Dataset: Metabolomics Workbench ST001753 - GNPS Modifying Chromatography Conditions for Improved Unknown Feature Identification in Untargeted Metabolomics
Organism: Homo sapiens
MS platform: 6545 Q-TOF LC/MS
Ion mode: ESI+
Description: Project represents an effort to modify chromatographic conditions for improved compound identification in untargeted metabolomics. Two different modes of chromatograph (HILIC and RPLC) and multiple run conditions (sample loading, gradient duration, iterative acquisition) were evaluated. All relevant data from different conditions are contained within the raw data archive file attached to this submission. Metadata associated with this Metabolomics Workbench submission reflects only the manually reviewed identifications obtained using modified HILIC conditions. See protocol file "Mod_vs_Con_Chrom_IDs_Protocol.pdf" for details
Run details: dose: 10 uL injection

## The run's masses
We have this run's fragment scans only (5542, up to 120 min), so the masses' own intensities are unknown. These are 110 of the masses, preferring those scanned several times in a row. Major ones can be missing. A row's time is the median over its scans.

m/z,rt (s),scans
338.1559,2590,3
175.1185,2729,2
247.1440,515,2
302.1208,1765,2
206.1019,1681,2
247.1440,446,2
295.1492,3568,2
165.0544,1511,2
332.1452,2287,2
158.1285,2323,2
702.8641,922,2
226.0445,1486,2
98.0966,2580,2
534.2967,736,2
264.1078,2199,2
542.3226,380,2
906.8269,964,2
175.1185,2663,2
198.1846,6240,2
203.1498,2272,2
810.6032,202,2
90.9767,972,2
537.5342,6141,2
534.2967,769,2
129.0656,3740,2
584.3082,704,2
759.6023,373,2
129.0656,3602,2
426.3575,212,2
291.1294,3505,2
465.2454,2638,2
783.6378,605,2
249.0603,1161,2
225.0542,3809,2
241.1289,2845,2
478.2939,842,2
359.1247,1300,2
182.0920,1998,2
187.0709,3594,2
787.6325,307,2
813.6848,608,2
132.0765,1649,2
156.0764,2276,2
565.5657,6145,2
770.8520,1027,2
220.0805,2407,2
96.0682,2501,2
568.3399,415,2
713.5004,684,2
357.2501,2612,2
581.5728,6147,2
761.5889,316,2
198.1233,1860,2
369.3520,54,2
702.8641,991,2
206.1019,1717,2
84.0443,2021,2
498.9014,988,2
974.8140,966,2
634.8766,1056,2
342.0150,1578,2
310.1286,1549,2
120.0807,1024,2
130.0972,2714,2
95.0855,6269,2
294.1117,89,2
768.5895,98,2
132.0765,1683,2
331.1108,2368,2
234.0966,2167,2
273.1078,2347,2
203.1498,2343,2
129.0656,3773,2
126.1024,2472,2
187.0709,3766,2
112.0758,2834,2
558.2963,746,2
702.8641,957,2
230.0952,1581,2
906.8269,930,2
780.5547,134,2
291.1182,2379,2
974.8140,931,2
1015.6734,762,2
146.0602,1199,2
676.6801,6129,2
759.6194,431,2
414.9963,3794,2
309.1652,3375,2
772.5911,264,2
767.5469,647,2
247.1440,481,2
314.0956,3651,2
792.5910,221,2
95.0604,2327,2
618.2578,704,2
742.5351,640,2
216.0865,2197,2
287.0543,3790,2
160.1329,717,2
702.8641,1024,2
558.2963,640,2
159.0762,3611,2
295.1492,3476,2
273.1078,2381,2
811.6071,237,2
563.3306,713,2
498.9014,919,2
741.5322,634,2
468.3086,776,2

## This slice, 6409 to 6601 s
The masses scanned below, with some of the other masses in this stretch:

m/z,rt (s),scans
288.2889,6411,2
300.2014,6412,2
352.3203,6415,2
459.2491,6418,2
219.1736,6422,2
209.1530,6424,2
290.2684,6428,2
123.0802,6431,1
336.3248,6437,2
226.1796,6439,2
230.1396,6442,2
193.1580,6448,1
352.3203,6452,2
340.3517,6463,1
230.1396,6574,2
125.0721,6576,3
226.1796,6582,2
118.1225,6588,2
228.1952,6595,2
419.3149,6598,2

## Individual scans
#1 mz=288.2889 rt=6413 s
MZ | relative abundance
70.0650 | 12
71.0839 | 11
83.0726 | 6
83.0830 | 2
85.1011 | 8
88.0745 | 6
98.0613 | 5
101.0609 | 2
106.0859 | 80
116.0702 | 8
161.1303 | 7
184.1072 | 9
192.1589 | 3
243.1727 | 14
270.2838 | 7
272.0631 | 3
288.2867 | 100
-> Tentative formulas, best first: C17H38NO2+ 0.51. Under C17H38NO2+: assigned product ions: 106.0859 C4H12NO2+, 88.0745 C4H10NO+, 85.1011 C6H13+, 70.0650 C4H8N+.

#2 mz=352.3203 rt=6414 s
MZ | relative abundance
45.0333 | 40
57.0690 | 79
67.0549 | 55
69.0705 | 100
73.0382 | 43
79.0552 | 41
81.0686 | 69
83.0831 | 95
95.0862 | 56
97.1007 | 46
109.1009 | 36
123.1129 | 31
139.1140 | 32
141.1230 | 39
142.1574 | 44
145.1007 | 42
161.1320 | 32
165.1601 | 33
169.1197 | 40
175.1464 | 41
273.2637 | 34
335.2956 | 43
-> Ion formula probably C22H42NO2+.
Fragment ions:
- 45.0333 = C2H5O+
- 57.0690 = C4H9+
- 67.0549 = C5H7+
- 69.0705 = C5H9+
- 79.0552 = C6H7+
- 81.0686 = C6H9+
- 95.0862 = C7H11+
- 97.1007 = C7H13+
- 109.1009 = C8H13+
- 145.1007 = C11H13+
- 161.1320 = C12H17+
- 335.2956 = C22H39O2+

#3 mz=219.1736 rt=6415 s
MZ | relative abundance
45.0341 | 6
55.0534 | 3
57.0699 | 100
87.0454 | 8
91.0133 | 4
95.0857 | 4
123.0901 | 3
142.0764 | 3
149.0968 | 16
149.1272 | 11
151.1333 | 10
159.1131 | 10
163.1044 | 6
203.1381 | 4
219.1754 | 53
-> Ion C15H23O+, likely [M+H]+ of C15H22O; structure open.
Fragment ions:
- 45.0341 = C2H5O+
- 57.0699 = C4H9+
- 149.0968 = C10H13O+
- 219.1754 = precursor

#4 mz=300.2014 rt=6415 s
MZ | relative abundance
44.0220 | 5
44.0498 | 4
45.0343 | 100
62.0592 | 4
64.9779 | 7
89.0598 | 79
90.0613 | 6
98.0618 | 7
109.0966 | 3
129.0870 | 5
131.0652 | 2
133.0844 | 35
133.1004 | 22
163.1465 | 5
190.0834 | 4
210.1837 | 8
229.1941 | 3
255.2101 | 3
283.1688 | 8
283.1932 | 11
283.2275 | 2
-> Likely Hexaethylene glycol, OCCOCCOCCOCCOCCOCCO (C12H26O7, [M+NH4]+).
Fragment ions:
- 45.0343 = C2H5O+
- 89.0598 = C4H9O2+
- 133.1004 = C10H13+
Chance of each structure for C12H26O7 [M+NH4]+:
- Hexaethylene glycol, OCCOCCOCCOCCOCCOCCO: 87%
- none of these: 13%

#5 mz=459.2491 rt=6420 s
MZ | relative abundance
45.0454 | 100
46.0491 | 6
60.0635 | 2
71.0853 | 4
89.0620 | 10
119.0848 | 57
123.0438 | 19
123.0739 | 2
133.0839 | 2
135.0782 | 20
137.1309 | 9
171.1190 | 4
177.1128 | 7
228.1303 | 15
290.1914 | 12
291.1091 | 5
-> Ion formula probably C26H31N6O2+. The call may need more than this one scan.
Fragment ions:
- 119.0848 = C9H11+
- 123.0438 = C7H7O2+
- 290.1914 = C21H24N+

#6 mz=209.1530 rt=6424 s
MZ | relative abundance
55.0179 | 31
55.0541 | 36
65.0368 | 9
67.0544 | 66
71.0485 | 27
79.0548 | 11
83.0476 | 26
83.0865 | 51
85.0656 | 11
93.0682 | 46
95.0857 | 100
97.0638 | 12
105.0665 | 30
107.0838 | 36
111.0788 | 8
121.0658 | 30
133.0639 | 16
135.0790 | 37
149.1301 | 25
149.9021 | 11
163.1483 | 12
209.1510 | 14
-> Ion C13H21O2+, likely [M+H]+ of C13H20O2; structure open.
Fragment ions:
- 55.0179 = C3H3O+
- 55.0541 = C4H7+
- 67.0544 = C5H7+
- 71.0485 = C4H7O+
- 79.0548 = C6H7+
- 83.0865 = C6H11+
- 85.0656 = C5H9O+
- 95.0857 = C7H11+
- 97.0638 = C6H9O+
- 121.0658 = C8H9O+
- 163.1483 = C12H19+
- 209.1510 = precursor

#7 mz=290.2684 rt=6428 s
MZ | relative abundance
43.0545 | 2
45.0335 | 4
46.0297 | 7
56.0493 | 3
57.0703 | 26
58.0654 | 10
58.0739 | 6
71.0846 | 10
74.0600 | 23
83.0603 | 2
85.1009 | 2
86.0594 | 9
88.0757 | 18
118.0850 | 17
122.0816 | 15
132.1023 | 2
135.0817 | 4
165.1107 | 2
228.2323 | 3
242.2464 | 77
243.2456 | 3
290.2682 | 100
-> Tentatively N,N-bis(2-hydroxyethyl)dodecan-1-amine oxide, CCCCCCCCCCCC[N+]([O-])(CCO)CCO or a related isomer (C16H35NO3, [M+H]+).
Fragment ions:
- 45.0335 = C2H5O+
- 46.0297 = CH4NO+
- 57.0703 = C4H9+
- 58.0654 = C3H8N+
- 71.0846 = C5H11+
- 74.0600 = C3H8NO+
- 86.0594 = C4H8NO+
- 88.0757 = C4H10NO+
- 118.0850 = C5H12NO2+
- 122.0816 = C4H12NO3+
- 242.2464 = C15H32NO+
- 290.2682 = precursor
Chance of each structure for C16H35NO3 [M+H]+:
- N,N-bis(2-hydroxyethyl)dodecan-1-amine oxide, CCCCCCCCCCCC[N+]([O-])(CCO)CCO: 30%
- none of these: 70%

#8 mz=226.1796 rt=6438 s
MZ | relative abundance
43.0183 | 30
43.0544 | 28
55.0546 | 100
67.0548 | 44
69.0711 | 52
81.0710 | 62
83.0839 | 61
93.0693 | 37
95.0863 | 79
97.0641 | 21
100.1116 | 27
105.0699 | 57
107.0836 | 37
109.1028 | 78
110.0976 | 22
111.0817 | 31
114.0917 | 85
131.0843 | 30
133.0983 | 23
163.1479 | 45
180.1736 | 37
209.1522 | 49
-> Ion C13H24NO2+, likely [M+H]+ of C13H23NO2; structure open.
Fragment ions:
- 43.0183 = C2H3O+
- 43.0544 = C3H7+
- 55.0546 = C4H7+
- 67.0548 = C5H7+
- 69.0711 = C5H9+
- 81.0710 = C6H9+
- 93.0693 = C7H9+
- 95.0863 = C7H11+
- 97.0641 = C6H9O+
- 100.1116 = C6H14N+
- 105.0699 = C8H9+
- 110.0976 = C7H12N+
- 114.0917 = C6H12NO+
- 131.0843 = C10H11+
- 163.1479 = C12H19+
- 180.1736 = C12H22N+
- 209.1522 = C13H21O2+
Chance of each structure for C13H23NO2 [M+H]+:
- O=C1CCCCCCCCCCCNC1=O (in silico): 5%
- azacyclotetradecane-2,14-dione, O=C1CCCCCCCCCCCC(=O)N1: 5%
- azacyclotetradecane-2,9-dione, O=C1CCCCCCC(=O)NCCCCC1: 3%
- none of these: 87%

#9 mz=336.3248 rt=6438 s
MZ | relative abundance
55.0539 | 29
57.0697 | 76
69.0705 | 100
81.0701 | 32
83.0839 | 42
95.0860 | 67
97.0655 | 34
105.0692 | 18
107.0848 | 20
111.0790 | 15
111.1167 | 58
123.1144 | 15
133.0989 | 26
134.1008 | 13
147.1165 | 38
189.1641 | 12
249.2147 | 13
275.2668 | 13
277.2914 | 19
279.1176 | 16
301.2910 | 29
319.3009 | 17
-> Ion formula probably C22H42NO+.
Fragment ions:
- 55.0539 = C4H7+
- 57.0697 = C4H9+
- 69.0705 = C5H9+
- 81.0701 = C6H9+
- 95.0860 = C7H11+
- 97.0655 = C6H9O+
- 105.0692 = C8H9+
- 107.0848 = C8H11+
- 111.1167 = C8H15+
- 147.1165 = C11H15+
- 301.2910 = C22H37+
- 319.3009 = C22H39O+

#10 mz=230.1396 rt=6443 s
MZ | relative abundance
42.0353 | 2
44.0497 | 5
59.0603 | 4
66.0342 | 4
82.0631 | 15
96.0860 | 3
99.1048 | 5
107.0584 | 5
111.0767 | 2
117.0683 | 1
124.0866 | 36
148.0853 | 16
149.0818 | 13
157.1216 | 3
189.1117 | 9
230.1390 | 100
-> Ion formula probably C12H16N5+. The call may need more than this one scan.
Fragment ions:
- 44.0497 = C2H6N+
- 59.0603 = C2H7N2+
- 66.0342 = C4H4N+
- 124.0866 = C6H10N3+
- 149.0818 = C7H9N4+
- 230.1390 = precursor

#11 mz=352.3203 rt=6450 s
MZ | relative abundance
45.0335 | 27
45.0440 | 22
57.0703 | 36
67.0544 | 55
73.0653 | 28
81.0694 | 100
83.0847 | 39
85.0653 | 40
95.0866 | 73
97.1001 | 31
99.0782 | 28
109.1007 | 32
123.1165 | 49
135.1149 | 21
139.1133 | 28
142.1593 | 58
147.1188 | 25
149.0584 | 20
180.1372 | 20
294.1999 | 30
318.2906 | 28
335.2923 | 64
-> Ion formula probably C22H42NO2+.
Fragment ions:
- 45.0335 = C2H5O+
- 57.0703 = C4H9+
- 67.0544 = C5H7+
- 73.0653 = C4H9O+
- 81.0694 = C6H9+
- 83.0847 = C6H11+
- 85.0653 = C5H9O+
- 95.0866 = C7H11+
- 97.1001 = C7H13+
- 109.1007 = C8H13+
- 123.1165 = C9H15+
- 142.1593 = C9H20N+
- 180.1372 = C11H18NO+
- 335.2923 = C22H39O2+

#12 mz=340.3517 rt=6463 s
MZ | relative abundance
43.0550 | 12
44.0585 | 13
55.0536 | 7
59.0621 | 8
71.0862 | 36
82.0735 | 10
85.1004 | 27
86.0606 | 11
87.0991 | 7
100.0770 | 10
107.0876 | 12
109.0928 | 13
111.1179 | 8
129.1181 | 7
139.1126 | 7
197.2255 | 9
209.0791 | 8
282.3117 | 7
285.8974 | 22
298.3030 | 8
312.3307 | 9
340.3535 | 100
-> Neutral losses: C3H6 to 298.3030. Small ions: 139.1126 C9H15O+, 111.1179 C8H15+, 86.0606 C4H8NO+, 85.1004 C6H13+, 71.0862 C5H11+, 55.0536 C4H7+, 43.0550 C3H7+.

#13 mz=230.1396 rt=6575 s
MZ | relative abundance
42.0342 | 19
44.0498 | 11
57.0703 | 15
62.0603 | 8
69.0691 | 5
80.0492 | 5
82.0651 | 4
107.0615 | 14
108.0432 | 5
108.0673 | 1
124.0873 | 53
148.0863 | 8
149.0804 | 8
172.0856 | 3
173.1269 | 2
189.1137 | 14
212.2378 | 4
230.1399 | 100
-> Composition C12H16N5+; not identified further. Class: Diazines.
Fragment ions:
- 42.0342 = C2H4N+
- 44.0498 = C2H6N+
- 57.0703 = C4H9+
- 69.0691 = C5H9+
- 80.0492 = C5H6N+
- 82.0651 = C5H8N+
- 107.0615 = C6H7N2+
- 124.0873 = C6H10N3+
- 148.0863 = C8H10N3+
- 172.0856 = C10H10N3+
- 189.1137 = C10H13N4+
- 230.1399 = precursor

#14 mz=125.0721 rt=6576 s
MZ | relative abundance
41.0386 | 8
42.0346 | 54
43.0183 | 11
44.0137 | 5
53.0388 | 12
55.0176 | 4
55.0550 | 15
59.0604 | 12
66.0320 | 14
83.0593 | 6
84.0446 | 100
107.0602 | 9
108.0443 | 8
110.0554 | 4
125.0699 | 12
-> Composition C6H9N2O+; not identified further.
Fragment ions:
- 41.0386 = C3H5+
- 42.0346 = C2H4N+
- 43.0183 = C2H3O+
- 44.0137 = CH2NO+
- 53.0388 = C4H5+
- 55.0176 = C3H3O+
- 55.0550 = C4H7+
- 59.0604 = C2H7N2+
- 83.0593 = C4H7N2+
- 84.0446 = C4H6NO+
- 107.0602 = C6H7N2+
- 108.0443 = C6H6NO+
- 125.0699 = precursor

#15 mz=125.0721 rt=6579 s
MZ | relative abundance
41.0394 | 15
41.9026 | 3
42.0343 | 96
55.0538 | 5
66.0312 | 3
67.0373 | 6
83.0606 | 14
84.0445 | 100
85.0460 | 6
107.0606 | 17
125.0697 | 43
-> Composition C6H9N2O+; not identified further.
Fragment ions:
- 41.0394 = C3H5+
- 42.0343 = C2H4N+
- 55.0538 = C4H7+
- 83.0606 = C4H7N2+
- 84.0445 = C4H6NO+
- 107.0606 = C6H7N2+
- 125.0697 = precursor

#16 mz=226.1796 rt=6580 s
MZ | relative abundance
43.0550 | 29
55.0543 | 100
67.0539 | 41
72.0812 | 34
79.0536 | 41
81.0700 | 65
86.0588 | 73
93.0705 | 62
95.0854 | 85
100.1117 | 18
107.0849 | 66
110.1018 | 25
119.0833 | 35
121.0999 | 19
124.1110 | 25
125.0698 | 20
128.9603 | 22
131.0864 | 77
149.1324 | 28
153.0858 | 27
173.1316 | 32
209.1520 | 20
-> Composition C13H24NO2+; not identified further.
Fragment ions:
- 43.0550 = C3H7+
- 55.0543 = C4H7+
- 67.0539 = C5H7+
- 72.0812 = C4H10N+
- 79.0536 = C6H7+
- 81.0700 = C6H9+
- 86.0588 = C4H8NO+
- 93.0705 = C7H9+
- 95.0854 = C7H11+
- 100.1117 = C6H14N+
- 107.0849 = C8H11+
- 121.0999 = C9H13+
- 124.1110 = C8H14N+
- 131.0864 = C10H11+
- 149.1324 = C11H17+
- 173.1316 = C13H17+
- 209.1520 = C13H21O2+

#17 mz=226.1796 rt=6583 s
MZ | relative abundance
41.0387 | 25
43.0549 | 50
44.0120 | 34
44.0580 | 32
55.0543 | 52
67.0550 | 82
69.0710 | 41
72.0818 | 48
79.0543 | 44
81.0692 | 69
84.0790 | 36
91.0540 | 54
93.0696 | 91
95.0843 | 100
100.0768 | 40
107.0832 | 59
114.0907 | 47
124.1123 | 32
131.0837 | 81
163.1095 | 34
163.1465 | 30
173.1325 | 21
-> Composition C13H24NO2+; not identified further.
Fragment ions:
- 41.0387 = C3H5+
- 43.0549 = C3H7+
- 44.0120 = CH2NO+
- 55.0543 = C4H7+
- 67.0550 = C5H7+
- 69.0710 = C5H9+
- 72.0818 = C4H10N+
- 79.0543 = C6H7+
- 81.0692 = C6H9+
- 91.0540 = C7H7+
- 93.0696 = C7H9+
- 95.0843 = C7H11+
- 100.0768 = C5H10NO+
- 114.0907 = C6H12NO+
- 124.1123 = C8H14N+
- 173.1325 = C13H17+

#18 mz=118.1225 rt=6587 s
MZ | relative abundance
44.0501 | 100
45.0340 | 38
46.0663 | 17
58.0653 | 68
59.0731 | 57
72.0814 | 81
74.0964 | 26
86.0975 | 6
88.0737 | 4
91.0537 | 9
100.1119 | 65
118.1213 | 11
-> Neutral formula C6H15NO ([M+H]+); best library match N,N-Diethylethanolamine, SMILES CCN(CC)CCO.
Fragment ions:
- 44.0501 = C2H6N+
- 45.0340 = C2H5O+
- 46.0663 = C2H8N+
- 58.0653 = C3H8N+
- 72.0814 = C4H10N+
- 74.0964 = C4H12N+
- 100.1119 = C6H14N+
- 118.1213 = precursor

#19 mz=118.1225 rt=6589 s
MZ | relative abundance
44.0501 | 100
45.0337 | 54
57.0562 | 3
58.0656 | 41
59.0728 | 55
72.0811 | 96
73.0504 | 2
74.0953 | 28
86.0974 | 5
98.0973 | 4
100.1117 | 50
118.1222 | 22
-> C6H15NO, seen as [M+H]+. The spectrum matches N,N-Diethylethanolamine, CCN(CC)CCO (MSI level 2).
Fragment ions:
- 44.0501 = C2H6N+
- 45.0337 = C2H5O+
- 58.0656 = C3H8N+
- 72.0811 = C4H10N+
- 74.0953 = C4H12N+
- 100.1117 = C6H14N+
- 118.1222 = precursor

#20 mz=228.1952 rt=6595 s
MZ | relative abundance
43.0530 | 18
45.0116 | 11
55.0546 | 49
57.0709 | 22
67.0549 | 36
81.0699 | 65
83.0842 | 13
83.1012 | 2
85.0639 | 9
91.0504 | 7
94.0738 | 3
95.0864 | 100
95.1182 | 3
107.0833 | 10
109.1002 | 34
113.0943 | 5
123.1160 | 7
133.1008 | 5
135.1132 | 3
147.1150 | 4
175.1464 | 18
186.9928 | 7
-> Composition C13H26NO2+; not identified further.
Fragment ions:
- 43.0530 = C3H7+
- 55.0546 = C4H7+
- 57.0709 = C4H9+
- 67.0549 = C5H7+
- 81.0699 = C6H9+
- 83.0842 = C6H11+
- 85.0639 = C5H9O+
- 95.0864 = C7H11+
- 109.1002 = C8H13+
- 123.1160 = C9H15+
- 133.1008 = C10H13+

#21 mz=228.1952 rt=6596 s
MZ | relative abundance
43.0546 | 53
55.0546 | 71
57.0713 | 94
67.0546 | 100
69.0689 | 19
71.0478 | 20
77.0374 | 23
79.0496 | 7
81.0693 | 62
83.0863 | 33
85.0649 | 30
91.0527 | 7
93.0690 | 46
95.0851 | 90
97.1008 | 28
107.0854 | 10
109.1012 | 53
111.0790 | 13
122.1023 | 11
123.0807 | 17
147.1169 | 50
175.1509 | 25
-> Composition C13H26NO2+; not identified further.
Fragment ions:
- 43.0546 = C3H7+
- 55.0546 = C4H7+
- 67.0546 = C5H7+
- 69.0689 = C5H9+
- 71.0478 = C4H7O+
- 77.0374 = C6H5+
- 81.0693 = C6H9+
- 83.0863 = C6H11+
- 85.0649 = C5H9O+
- 93.0690 = C7H9+
- 95.0851 = C7H11+
- 97.1008 = C7H13+
- 107.0854 = C8H11+
- 109.1012 = C8H13+
- 111.0790 = C7H11O+
- 123.0807 = C8H11O+
- 147.1169 = C11H15+

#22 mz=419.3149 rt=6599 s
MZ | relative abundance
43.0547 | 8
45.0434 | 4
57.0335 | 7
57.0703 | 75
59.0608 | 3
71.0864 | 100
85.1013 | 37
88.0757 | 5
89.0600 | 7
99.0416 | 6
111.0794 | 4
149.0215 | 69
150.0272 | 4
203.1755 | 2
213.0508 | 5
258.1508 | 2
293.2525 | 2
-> [M+H]+, C26H42O4, CC(CCOC(=O)c1ccccc1C(=O)OCCC(C)CC(C)(C)C)CC(C)(C)C, Bis(3,5,5-trimethylhexyl) phthalate [level 2] The spectrum does not separate it from Diisononyl phthalate (CC(C)CCCCCCOC(=O)c1ccccc1C(=O)OCCCCCCC(C)C).
Fragment ions:
- 43.0547 = C3H7+
- 57.0703 = C4H9+
- 71.0864 = C5H11+
- 85.1013 = C6H13+

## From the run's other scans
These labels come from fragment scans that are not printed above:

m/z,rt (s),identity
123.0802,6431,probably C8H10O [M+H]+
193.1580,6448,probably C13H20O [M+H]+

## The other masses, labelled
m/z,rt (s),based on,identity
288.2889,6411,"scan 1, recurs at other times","unassigned (perhaps background, or a peak's tail)"
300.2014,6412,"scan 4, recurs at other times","likely Hexaethylene glycol, C12H26O7 [M+NH4]+, usually a lab contaminant (perhaps background, or a peak's tail)"
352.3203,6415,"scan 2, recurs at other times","tentatively C22H42NO2+ (perhaps background, or a peak's tail)"
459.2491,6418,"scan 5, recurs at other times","tentatively C26H31N6O2+ (perhaps background, or a peak's tail)"
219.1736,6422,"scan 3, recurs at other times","probably C15H22O [M+H]+ (perhaps background, or a peak's tail)"
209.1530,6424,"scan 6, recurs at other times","probably C13H20O2 [M+H]+ (perhaps background, or a peak's tail)"
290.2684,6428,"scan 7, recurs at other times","tentatively N,N-bis(2-hydroxyethyl)dodecan-1-amine oxide or an isomer, C16H35NO3 [M+H]+, usually a lab contaminant (perhaps background, or a peak's tail)"
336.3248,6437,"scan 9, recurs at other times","tentatively C22H42NO+ (perhaps background, or a peak's tail)"
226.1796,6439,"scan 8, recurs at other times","probably C13H23NO2 [M+H]+ (perhaps background, or a peak's tail)"
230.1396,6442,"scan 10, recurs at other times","tentatively C12H16N5+ (perhaps background, or a peak's tail)"
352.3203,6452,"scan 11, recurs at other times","tentatively C22H42NO2+ (perhaps background, or a peak's tail)"
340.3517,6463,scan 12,unassigned
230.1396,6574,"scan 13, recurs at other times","C12H16N5+ (perhaps background, or a peak's tail)"
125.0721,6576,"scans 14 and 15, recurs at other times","C6H9N2O+ (perhaps background, or a peak's tail)"
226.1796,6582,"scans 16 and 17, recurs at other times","C13H24NO2+ (perhaps background, or a peak's tail)"
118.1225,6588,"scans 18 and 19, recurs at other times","putatively N,N-Diethylethanolamine, C6H15NO [M+H]+, usually a lab contaminant (perhaps background, or a peak's tail)"
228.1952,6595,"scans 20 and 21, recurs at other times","C13H26NO2+ (perhaps background, or a peak's tail)"
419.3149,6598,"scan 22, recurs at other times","putatively Bis(3,5,5-trimethylhexyl) phthalate or an isomer, C26H42O4 [M+H]+, usually a lab contaminant (perhaps background, or a peak's tail)"